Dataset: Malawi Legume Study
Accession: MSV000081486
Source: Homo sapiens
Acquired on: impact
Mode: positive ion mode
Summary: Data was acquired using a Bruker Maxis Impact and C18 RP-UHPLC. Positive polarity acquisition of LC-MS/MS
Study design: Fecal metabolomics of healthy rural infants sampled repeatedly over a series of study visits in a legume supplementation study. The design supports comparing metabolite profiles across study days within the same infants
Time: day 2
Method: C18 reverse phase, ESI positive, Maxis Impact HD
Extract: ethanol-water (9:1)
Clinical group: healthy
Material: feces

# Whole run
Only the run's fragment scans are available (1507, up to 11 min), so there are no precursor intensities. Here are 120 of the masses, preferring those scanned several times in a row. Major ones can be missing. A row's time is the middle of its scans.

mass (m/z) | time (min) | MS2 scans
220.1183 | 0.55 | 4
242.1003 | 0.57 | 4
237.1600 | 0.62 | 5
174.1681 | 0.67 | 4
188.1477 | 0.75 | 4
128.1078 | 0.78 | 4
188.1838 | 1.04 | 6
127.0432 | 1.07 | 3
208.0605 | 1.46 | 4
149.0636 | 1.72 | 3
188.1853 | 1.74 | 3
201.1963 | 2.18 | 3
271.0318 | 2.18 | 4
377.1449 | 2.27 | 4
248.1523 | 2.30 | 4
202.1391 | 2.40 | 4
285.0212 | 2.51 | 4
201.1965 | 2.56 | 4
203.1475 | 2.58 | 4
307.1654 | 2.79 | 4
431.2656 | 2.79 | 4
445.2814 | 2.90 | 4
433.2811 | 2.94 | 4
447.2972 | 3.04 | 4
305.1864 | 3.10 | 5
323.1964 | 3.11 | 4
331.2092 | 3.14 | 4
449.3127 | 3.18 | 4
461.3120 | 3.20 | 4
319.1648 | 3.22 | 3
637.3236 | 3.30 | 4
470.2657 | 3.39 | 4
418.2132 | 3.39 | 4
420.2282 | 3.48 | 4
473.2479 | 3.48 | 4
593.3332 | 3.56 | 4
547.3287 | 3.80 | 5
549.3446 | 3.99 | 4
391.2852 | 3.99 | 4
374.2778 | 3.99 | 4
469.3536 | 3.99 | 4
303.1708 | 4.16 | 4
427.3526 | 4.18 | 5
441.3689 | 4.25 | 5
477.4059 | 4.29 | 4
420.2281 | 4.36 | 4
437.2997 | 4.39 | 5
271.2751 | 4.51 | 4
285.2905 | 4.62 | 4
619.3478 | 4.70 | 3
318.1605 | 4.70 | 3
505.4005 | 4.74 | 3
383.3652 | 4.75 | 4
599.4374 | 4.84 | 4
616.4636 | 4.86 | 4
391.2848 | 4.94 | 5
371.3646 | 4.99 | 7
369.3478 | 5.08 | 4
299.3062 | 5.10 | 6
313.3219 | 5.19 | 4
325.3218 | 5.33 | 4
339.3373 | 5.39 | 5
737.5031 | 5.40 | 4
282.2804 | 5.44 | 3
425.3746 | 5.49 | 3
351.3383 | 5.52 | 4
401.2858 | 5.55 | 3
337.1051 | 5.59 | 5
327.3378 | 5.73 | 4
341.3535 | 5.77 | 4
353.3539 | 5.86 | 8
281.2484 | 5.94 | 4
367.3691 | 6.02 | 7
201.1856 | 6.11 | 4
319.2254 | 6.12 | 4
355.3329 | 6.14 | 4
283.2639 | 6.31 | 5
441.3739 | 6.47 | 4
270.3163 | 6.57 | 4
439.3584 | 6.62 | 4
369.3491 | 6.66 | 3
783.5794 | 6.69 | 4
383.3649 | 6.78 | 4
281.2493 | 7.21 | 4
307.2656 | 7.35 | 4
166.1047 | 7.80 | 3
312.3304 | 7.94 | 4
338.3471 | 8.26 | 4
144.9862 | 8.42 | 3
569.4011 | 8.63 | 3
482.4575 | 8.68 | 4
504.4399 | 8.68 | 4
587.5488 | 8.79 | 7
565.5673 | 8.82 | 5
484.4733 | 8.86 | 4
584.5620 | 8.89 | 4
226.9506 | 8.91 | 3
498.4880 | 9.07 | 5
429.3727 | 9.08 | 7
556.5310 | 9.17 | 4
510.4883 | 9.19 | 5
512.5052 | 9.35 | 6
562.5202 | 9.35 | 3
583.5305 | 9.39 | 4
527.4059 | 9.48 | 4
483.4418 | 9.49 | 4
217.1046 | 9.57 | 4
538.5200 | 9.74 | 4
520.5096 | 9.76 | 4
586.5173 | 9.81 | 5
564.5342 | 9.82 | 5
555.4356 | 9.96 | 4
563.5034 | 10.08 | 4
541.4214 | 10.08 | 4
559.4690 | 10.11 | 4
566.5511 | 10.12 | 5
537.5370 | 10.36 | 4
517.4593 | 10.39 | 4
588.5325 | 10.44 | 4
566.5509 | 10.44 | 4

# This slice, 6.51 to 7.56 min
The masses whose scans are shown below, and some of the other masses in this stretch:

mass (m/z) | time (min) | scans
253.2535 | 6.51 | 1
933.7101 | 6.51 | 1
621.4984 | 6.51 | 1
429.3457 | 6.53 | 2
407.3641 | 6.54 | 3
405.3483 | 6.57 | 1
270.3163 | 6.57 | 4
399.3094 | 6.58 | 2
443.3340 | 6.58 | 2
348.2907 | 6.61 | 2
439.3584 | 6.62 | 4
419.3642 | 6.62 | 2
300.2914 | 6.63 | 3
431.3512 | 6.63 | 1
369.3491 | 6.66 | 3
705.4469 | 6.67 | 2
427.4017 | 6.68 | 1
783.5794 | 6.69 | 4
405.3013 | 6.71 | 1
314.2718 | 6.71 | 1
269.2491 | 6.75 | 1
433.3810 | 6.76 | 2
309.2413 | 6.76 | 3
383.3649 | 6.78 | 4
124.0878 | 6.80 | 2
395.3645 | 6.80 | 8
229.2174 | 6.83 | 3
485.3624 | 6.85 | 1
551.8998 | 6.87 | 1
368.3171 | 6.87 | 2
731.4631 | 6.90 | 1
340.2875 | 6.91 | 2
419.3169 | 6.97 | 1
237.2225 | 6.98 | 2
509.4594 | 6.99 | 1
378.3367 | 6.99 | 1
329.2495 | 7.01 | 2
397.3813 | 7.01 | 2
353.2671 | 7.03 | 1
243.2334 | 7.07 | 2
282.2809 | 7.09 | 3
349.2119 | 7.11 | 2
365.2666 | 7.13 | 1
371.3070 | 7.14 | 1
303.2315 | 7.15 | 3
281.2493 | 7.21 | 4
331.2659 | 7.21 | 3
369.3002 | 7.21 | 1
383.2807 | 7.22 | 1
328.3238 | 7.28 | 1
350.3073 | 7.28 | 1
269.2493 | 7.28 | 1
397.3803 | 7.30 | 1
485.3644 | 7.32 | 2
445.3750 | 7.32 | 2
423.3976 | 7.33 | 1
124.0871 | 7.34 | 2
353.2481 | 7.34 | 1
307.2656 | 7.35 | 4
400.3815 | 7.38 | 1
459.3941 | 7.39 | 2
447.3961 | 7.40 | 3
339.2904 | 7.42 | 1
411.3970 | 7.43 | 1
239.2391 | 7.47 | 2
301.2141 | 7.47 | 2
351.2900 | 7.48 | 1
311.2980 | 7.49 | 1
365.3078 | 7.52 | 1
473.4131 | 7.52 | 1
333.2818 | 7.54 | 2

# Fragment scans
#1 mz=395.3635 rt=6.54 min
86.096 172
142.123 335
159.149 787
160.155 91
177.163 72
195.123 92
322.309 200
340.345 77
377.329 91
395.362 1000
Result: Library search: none. Ranked ion formulas (unconfirmed): C24H47N2O2+ 0.41. Fragments with one fitting formula: 160.155 C6H18N5+, 142.123 C8H16NO+, 86.096 C5H12N+. Often a marker: 86.096 (leucine or isoleucine immonium); isomers are possible.

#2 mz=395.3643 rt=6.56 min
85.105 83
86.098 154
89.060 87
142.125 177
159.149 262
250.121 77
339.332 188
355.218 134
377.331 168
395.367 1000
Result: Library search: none. Formula: undetermined. Fragments with one fitting formula: 89.060 C4H9O2+. Often a marker: 89.060 (polyethylene glycol unit); isomers are possible.

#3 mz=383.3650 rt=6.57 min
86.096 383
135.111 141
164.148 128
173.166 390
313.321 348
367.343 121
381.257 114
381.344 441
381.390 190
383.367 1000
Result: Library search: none. Formula: undetermined. Fragments with one fitting formula: 86.096 C5H12N+. Often a marker: 86.096 (leucine or isoleucine immonium); isomers are possible.

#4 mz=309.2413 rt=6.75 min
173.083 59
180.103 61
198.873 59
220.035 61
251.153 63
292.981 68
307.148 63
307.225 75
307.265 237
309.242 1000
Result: Tentative composition C19H33O3+. A better scan would help confirm this.

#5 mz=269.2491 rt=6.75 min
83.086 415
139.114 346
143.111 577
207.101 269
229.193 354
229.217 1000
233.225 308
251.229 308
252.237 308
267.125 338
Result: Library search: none. Formula: undetermined. Fragments with one fitting formula: 83.086 C6H11+.

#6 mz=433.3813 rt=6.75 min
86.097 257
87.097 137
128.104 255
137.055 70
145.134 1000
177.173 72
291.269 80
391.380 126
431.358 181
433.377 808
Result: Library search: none. Ranked ion formulas (unconfirmed): C27H49N2O2+ 0.12. Fragments with one fitting formula: 145.134 C7H17N2O+, 86.097 C5H12N+. Often a marker: 86.097 (leucine or isoleucine immonium); isomers are possible.

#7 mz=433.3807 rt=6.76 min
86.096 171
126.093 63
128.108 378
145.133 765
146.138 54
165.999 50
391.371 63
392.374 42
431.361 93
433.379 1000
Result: Tentative composition C27H49N2O2+.
Peak assignments:
m/z 86.096 C5H12N+
m/z 128.108 C7H14NO+
m/z 145.133 C7H17N2O+
m/z 391.371 C25H47N2O+ loss of C2H2O
m/z 433.379 precursor

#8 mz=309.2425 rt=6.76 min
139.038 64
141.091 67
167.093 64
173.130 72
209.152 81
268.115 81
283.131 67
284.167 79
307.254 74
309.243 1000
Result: Tentative composition C19H33O3+. A better scan would help confirm this.

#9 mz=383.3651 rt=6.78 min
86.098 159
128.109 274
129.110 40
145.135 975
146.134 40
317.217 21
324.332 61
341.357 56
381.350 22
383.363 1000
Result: Ion C23H47N2O2+, likely [M+H]+ of C23H46N2O2; structure open. A better scan would help confirm this.
Peak assignments:
m/z 145.135 C7H17N2O+
m/z 383.363 precursor
Possible structures for C23H46N2O2 [M+H]+ (probability):
CCCCCCCCCCCCCCCC(=O)NCCCCCNC(C)=O (in silico), p=0.09
not listed, p=0.91

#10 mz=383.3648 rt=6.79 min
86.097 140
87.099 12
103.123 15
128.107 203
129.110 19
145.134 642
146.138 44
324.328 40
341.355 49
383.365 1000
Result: Ion C23H47N2O2+, likely [M+H]+ of C23H46N2O2; structure open.
Peak assignments:
m/z 86.097 C5H12N+
m/z 128.107 C7H14NO+
m/z 145.134 C7H17N2O+
m/z 324.328 C21H42NO+ loss of C2H5NO
m/z 341.355 C21H45N2O+ loss of C2H2O
m/z 383.365 precursor
Possible structures for C23H46N2O2 [M+H]+ (probability):
CCCCCCCCCCCCCCCC(=O)NCCCCCNC(C)=O (in silico), p=0.19
not listed, p=0.81

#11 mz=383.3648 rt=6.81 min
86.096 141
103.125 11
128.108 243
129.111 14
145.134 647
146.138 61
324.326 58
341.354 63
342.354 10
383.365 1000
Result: Ion C23H47N2O2+, likely [M+H]+ of C23H46N2O2; structure open.
Peak assignments:
m/z 86.096 C5H12N+
m/z 128.108 C7H14NO+
m/z 145.134 C7H17N2O+
m/z 324.326 C21H42NO+ loss of C2H5NO
m/z 341.354 C21H45N2O+ loss of C2H2O
m/z 383.365 precursor
Possible structures for C23H46N2O2 [M+H]+ (probability):
CCCCCCCCCCCCCCCC(=O)NCCCCCNC(C)=O (in silico), p=0.19
not listed, p=0.81

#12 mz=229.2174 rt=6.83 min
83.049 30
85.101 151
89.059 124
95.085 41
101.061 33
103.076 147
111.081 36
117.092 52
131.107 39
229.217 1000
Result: Ion C14H29O2+, likely [M+H]+ of C14H28O2; structure open. Likely class: Fatty Acyls.
Peak assignments:
m/z 83.049 C5H7O+
m/z 85.101 C6H13+ loss of C8H16O2
m/z 95.085 C7H11+
m/z 101.061 C5H9O2+ loss of C9H20
m/z 103.076 C5H11O2+ loss of C9H18
m/z 111.081 C7H11O+
m/z 117.092 C6H13O2+ loss of C8H16
m/z 131.107 C7H15O2+ loss of C7H14
m/z 229.217 precursor
Possible structures for C14H28O2 [M+H]+ (probability):
Ethyl dodecanoate, CCCCCCCCCCCC(=O)OCC, p=0.08
Myristic acid, CCCCCCCCCCCCCC(=O)O, p=0.07
not listed, p=0.85

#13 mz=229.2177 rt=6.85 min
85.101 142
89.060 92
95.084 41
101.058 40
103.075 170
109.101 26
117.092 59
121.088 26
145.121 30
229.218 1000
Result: Probably FA 14:0, C14H28O2, as [M+H]+.
Peak assignments:
m/z 85.101 C6H13+ loss of C8H16O2
m/z 103.075 C5H11O2+ loss of C9H18
m/z 109.101 C8H13+
m/z 117.092 C6H13O2+ loss of C8H16
m/z 229.218 precursor

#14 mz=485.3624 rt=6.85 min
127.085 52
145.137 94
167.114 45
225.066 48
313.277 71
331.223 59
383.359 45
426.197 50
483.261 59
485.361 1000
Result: Tentative composition C31H49O4+. A better scan would help confirm this.

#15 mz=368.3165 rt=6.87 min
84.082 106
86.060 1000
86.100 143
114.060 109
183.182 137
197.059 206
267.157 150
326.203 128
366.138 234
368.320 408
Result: Ion formula C22H42NO3+; adduct and structure open.

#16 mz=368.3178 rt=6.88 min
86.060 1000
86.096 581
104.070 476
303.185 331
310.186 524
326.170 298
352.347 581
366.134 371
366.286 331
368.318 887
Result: Tentative composition C22H42NO3+. A better scan would help confirm this. Much of the strong signal is not assigned to this ion.

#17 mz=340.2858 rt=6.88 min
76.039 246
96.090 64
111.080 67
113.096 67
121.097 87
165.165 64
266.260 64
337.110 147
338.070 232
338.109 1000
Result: Ion formula C20H38NO3+; adduct and structure open. Much of the strong signal is not assigned to this ion.

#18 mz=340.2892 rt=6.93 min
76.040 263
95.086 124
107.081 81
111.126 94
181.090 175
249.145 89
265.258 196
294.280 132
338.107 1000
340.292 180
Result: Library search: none. Formula: undetermined. Precursor loses C2H5NO2 to 265.258. Fragments with one fitting formula: 107.081 C3H11N2O2+, 95.086 C7H11+, 76.040 C2H6NO2+.

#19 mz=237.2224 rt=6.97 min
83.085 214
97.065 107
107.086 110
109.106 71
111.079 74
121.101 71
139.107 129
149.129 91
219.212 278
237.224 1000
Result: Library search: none. Formula: undetermined. Precursor loses H2O to 219.212. Fragments with one fitting formula: 121.101 C9H13+, 107.086 C8H11+.

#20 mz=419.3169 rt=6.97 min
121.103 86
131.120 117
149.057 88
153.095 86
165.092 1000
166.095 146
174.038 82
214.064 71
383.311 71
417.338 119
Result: Tentative composition C26H43O4+.

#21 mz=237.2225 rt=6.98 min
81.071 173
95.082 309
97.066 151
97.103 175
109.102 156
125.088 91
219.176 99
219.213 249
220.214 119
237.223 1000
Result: Tentative composition C16H29O+.

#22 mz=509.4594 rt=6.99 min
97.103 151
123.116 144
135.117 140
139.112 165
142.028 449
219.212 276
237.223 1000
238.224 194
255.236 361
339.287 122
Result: Ion formula C32H61O4+; adduct and structure open. A better scan would help confirm this.

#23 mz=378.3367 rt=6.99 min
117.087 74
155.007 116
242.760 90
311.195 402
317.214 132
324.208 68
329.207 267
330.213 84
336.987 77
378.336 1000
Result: Tentative composition C22H45NNaO2+. Another ion of the same compound would help confirm this.

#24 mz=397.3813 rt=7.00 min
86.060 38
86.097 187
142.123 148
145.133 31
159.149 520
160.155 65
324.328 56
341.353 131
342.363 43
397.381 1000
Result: Ion C24H49N2O2+, likely [M+H]+ of C24H48N2O2; structure open.
Peak assignments:
m/z 86.060 C4H8NO+
m/z 86.097 C5H12N+
m/z 142.123 C8H16NO+
m/z 145.133 C7H17N2O+
m/z 159.149 C8H19N2O+
m/z 324.328 C21H42NO+ loss of C3H7NO
m/z 341.353 C21H45N2O+ loss of C3H4O
m/z 397.381 precursor
Possible structures for C24H48N2O2 [M+H]+ (probability):
CCCCCCCCCCCCCCCC(=O)NCCCCCNC(=O)CC (in silico), p=0.13
not listed, p=0.87

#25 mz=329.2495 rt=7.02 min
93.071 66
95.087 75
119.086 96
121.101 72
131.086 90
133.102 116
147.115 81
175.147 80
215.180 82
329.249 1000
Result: Tentative composition C22H33O2+.
Peak assignments:
m/z 93.071 C7H9+
m/z 95.087 C7H11+
m/z 119.086 C9H11+
m/z 121.101 C9H13+
m/z 131.086 C10H11+ loss of C12H22O2
m/z 133.102 C10H13+ loss of C12H20O2
m/z 215.180 C16H23+ loss of C6H10O2
m/z 329.249 precursor

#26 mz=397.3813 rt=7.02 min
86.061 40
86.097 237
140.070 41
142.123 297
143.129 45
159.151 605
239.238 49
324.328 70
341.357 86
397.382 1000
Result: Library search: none. Formula: undetermined. Fragments with one fitting formula: 142.123 C8H16NO+, 86.097 C5H12N+, 86.061 C4H8NO+. Often a marker: 86.097 (leucine or isoleucine immonium); isomers are possible.

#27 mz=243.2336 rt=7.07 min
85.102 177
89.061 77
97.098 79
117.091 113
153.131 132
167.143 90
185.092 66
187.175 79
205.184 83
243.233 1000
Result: Ion formula C15H31O2+; adduct and structure open. A better scan would help confirm this.

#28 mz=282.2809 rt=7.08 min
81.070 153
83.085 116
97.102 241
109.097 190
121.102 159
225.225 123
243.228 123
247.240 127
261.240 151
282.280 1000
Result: Tentative composition C18H36NO+.

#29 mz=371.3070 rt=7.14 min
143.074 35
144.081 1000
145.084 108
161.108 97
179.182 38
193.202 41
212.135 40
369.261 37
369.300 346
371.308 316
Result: Ion C24H39N2O+, likely [M+H]+ of C24H38N2O; structure open. Likely class: Indoles and derivatives.
Peak assignments:
m/z 144.081 C10H10N+
m/z 161.108 C10H13N2+
m/z 371.308 precursor

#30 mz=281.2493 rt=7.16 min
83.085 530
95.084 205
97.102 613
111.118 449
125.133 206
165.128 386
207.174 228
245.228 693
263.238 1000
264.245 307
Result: Ion C18H33O2+, likely [M+H]+ of C18H32O2; structure open.
Peak assignments:
m/z 83.085 C6H11+ loss of C12H22O2
m/z 97.102 C7H13+ loss of C11H20O2
m/z 111.118 C8H15+ loss of C10H18O2
m/z 125.133 C9H17+ loss of C9H16O2
m/z 165.128 C11H17O+ loss of C7H16O
m/z 207.174 C14H23O+ loss of C4H10O
m/z 245.228 C18H29+ loss of 2 H2O
m/z 263.238 C18H31O+ loss of H2O

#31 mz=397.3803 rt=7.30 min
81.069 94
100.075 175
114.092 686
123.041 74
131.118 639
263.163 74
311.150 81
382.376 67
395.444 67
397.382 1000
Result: Tentative composition C24H49N2O2+.
Peak assignments:
m/z 114.092 C6H12NO+
m/z 131.118 C6H15N2O+
m/z 397.382 precursor
Possible structures for C24H48N2O2 [M+H]+ (probability):
CCCCCCCCCCCCCCCCCC(=O)NCCCCNC(C)=O (in silico), p=0.13
N-[4-(dimethylamino)-4-oxobutyl]octadecanamide, CCCCCCCCCCCCCCCCCC(=O)NCCCC(=O)N(C)C, p=0.04
not listed, p=0.83

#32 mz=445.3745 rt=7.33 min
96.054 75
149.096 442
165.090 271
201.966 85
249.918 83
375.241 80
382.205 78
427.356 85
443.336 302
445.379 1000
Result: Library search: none. Formula: undetermined.

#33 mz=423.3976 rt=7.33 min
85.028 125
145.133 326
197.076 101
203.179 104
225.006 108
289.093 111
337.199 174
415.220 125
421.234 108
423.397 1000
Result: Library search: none. Formula: undetermined. Fragments with one fitting formula: 85.028 C4H5O2+.

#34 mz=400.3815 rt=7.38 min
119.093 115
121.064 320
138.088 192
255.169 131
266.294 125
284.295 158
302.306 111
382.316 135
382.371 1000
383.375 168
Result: Tentative composition C24H50NO3+. A better scan would help confirm this.
Peak assignments:
m/z 121.064 C8H9O+
m/z 284.295 C18H38NO+ loss of C6H12O2
m/z 302.306 C18H40NO2+ loss of C6H10O
m/z 382.371 C24H48NO2+ loss of H2O

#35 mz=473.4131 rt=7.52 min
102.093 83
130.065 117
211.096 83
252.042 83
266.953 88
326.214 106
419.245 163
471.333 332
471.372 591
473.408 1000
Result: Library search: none. Formula: undetermined. Fragments with one fitting formula: 130.065 C9H8N+. Often a marker: 130.065 (indole methylene); isomers are possible.

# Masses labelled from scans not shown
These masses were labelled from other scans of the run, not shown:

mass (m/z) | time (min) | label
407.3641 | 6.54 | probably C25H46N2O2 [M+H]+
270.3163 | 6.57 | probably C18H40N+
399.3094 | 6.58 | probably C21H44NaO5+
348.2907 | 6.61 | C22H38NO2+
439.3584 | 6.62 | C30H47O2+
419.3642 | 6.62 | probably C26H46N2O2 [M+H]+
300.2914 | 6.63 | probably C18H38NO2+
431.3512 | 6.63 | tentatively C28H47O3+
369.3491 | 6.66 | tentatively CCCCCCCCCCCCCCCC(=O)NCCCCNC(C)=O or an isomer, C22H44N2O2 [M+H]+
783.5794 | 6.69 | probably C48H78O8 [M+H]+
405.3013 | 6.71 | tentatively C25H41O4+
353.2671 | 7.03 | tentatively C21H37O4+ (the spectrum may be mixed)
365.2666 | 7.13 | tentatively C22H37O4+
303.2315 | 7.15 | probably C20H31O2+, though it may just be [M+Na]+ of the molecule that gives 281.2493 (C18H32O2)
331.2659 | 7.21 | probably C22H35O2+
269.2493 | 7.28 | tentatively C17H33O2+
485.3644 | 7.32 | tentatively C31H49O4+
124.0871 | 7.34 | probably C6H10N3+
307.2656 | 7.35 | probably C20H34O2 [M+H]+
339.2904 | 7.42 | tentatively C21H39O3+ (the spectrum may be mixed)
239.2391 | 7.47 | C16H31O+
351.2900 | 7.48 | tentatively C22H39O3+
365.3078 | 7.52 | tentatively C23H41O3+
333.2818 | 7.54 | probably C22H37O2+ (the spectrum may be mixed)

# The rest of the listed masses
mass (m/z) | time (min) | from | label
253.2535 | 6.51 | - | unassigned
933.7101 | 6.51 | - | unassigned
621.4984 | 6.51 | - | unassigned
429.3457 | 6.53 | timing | probably [M+Na]+ of the molecule that gives 407.3641 (C25H46N2O2)
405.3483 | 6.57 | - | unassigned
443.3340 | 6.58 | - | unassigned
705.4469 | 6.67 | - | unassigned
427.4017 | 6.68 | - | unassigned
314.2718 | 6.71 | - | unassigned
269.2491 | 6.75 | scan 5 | unassigned
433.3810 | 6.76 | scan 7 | tentatively C27H49N2O2+
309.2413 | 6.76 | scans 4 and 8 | tentatively C19H33O3+
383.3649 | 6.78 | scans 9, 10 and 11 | probably C23H46N2O2 [M+H]+
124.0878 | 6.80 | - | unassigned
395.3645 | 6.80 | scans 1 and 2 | unassigned
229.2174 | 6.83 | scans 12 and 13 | likely FA 14:0, C14H28O2 [M+H]+
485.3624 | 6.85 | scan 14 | tentatively C31H49O4+
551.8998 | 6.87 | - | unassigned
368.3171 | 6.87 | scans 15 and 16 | probably C22H42NO3+
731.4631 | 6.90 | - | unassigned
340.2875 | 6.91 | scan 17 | probably C20H38NO3+ (the spectrum may be mixed)
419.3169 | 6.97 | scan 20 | tentatively C26H43O4+
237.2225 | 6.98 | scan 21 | tentatively C16H29O+
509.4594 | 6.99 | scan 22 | probably C32H61O4+
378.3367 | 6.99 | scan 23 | tentatively C22H45NNaO2+
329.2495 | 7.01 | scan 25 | tentatively C22H33O2+
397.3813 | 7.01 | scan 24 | probably C24H48N2O2 [M+H]+
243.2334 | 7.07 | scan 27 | probably C15H31O2+
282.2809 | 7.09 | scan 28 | tentatively C18H36NO+
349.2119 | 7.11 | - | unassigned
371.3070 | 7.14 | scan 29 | probably C24H38N2O [M+H]+
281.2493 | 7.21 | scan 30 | probably C18H32O2 [M+H]+
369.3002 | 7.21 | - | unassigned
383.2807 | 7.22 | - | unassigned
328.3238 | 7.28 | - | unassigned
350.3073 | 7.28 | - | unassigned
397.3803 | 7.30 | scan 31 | tentatively C24H49N2O2+
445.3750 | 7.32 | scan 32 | unassigned
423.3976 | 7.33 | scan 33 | unassigned
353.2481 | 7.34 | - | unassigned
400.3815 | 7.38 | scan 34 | tentatively C24H50NO3+
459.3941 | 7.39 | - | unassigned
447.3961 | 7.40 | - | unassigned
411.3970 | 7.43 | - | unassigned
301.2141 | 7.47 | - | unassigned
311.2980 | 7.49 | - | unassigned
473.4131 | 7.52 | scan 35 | unassigned

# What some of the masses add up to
- At 6.54 min, 2 masses probably come from one molecule, C25H46N2O2: 407.3641 [M+H]+ and 429.3457 [M+Na]+.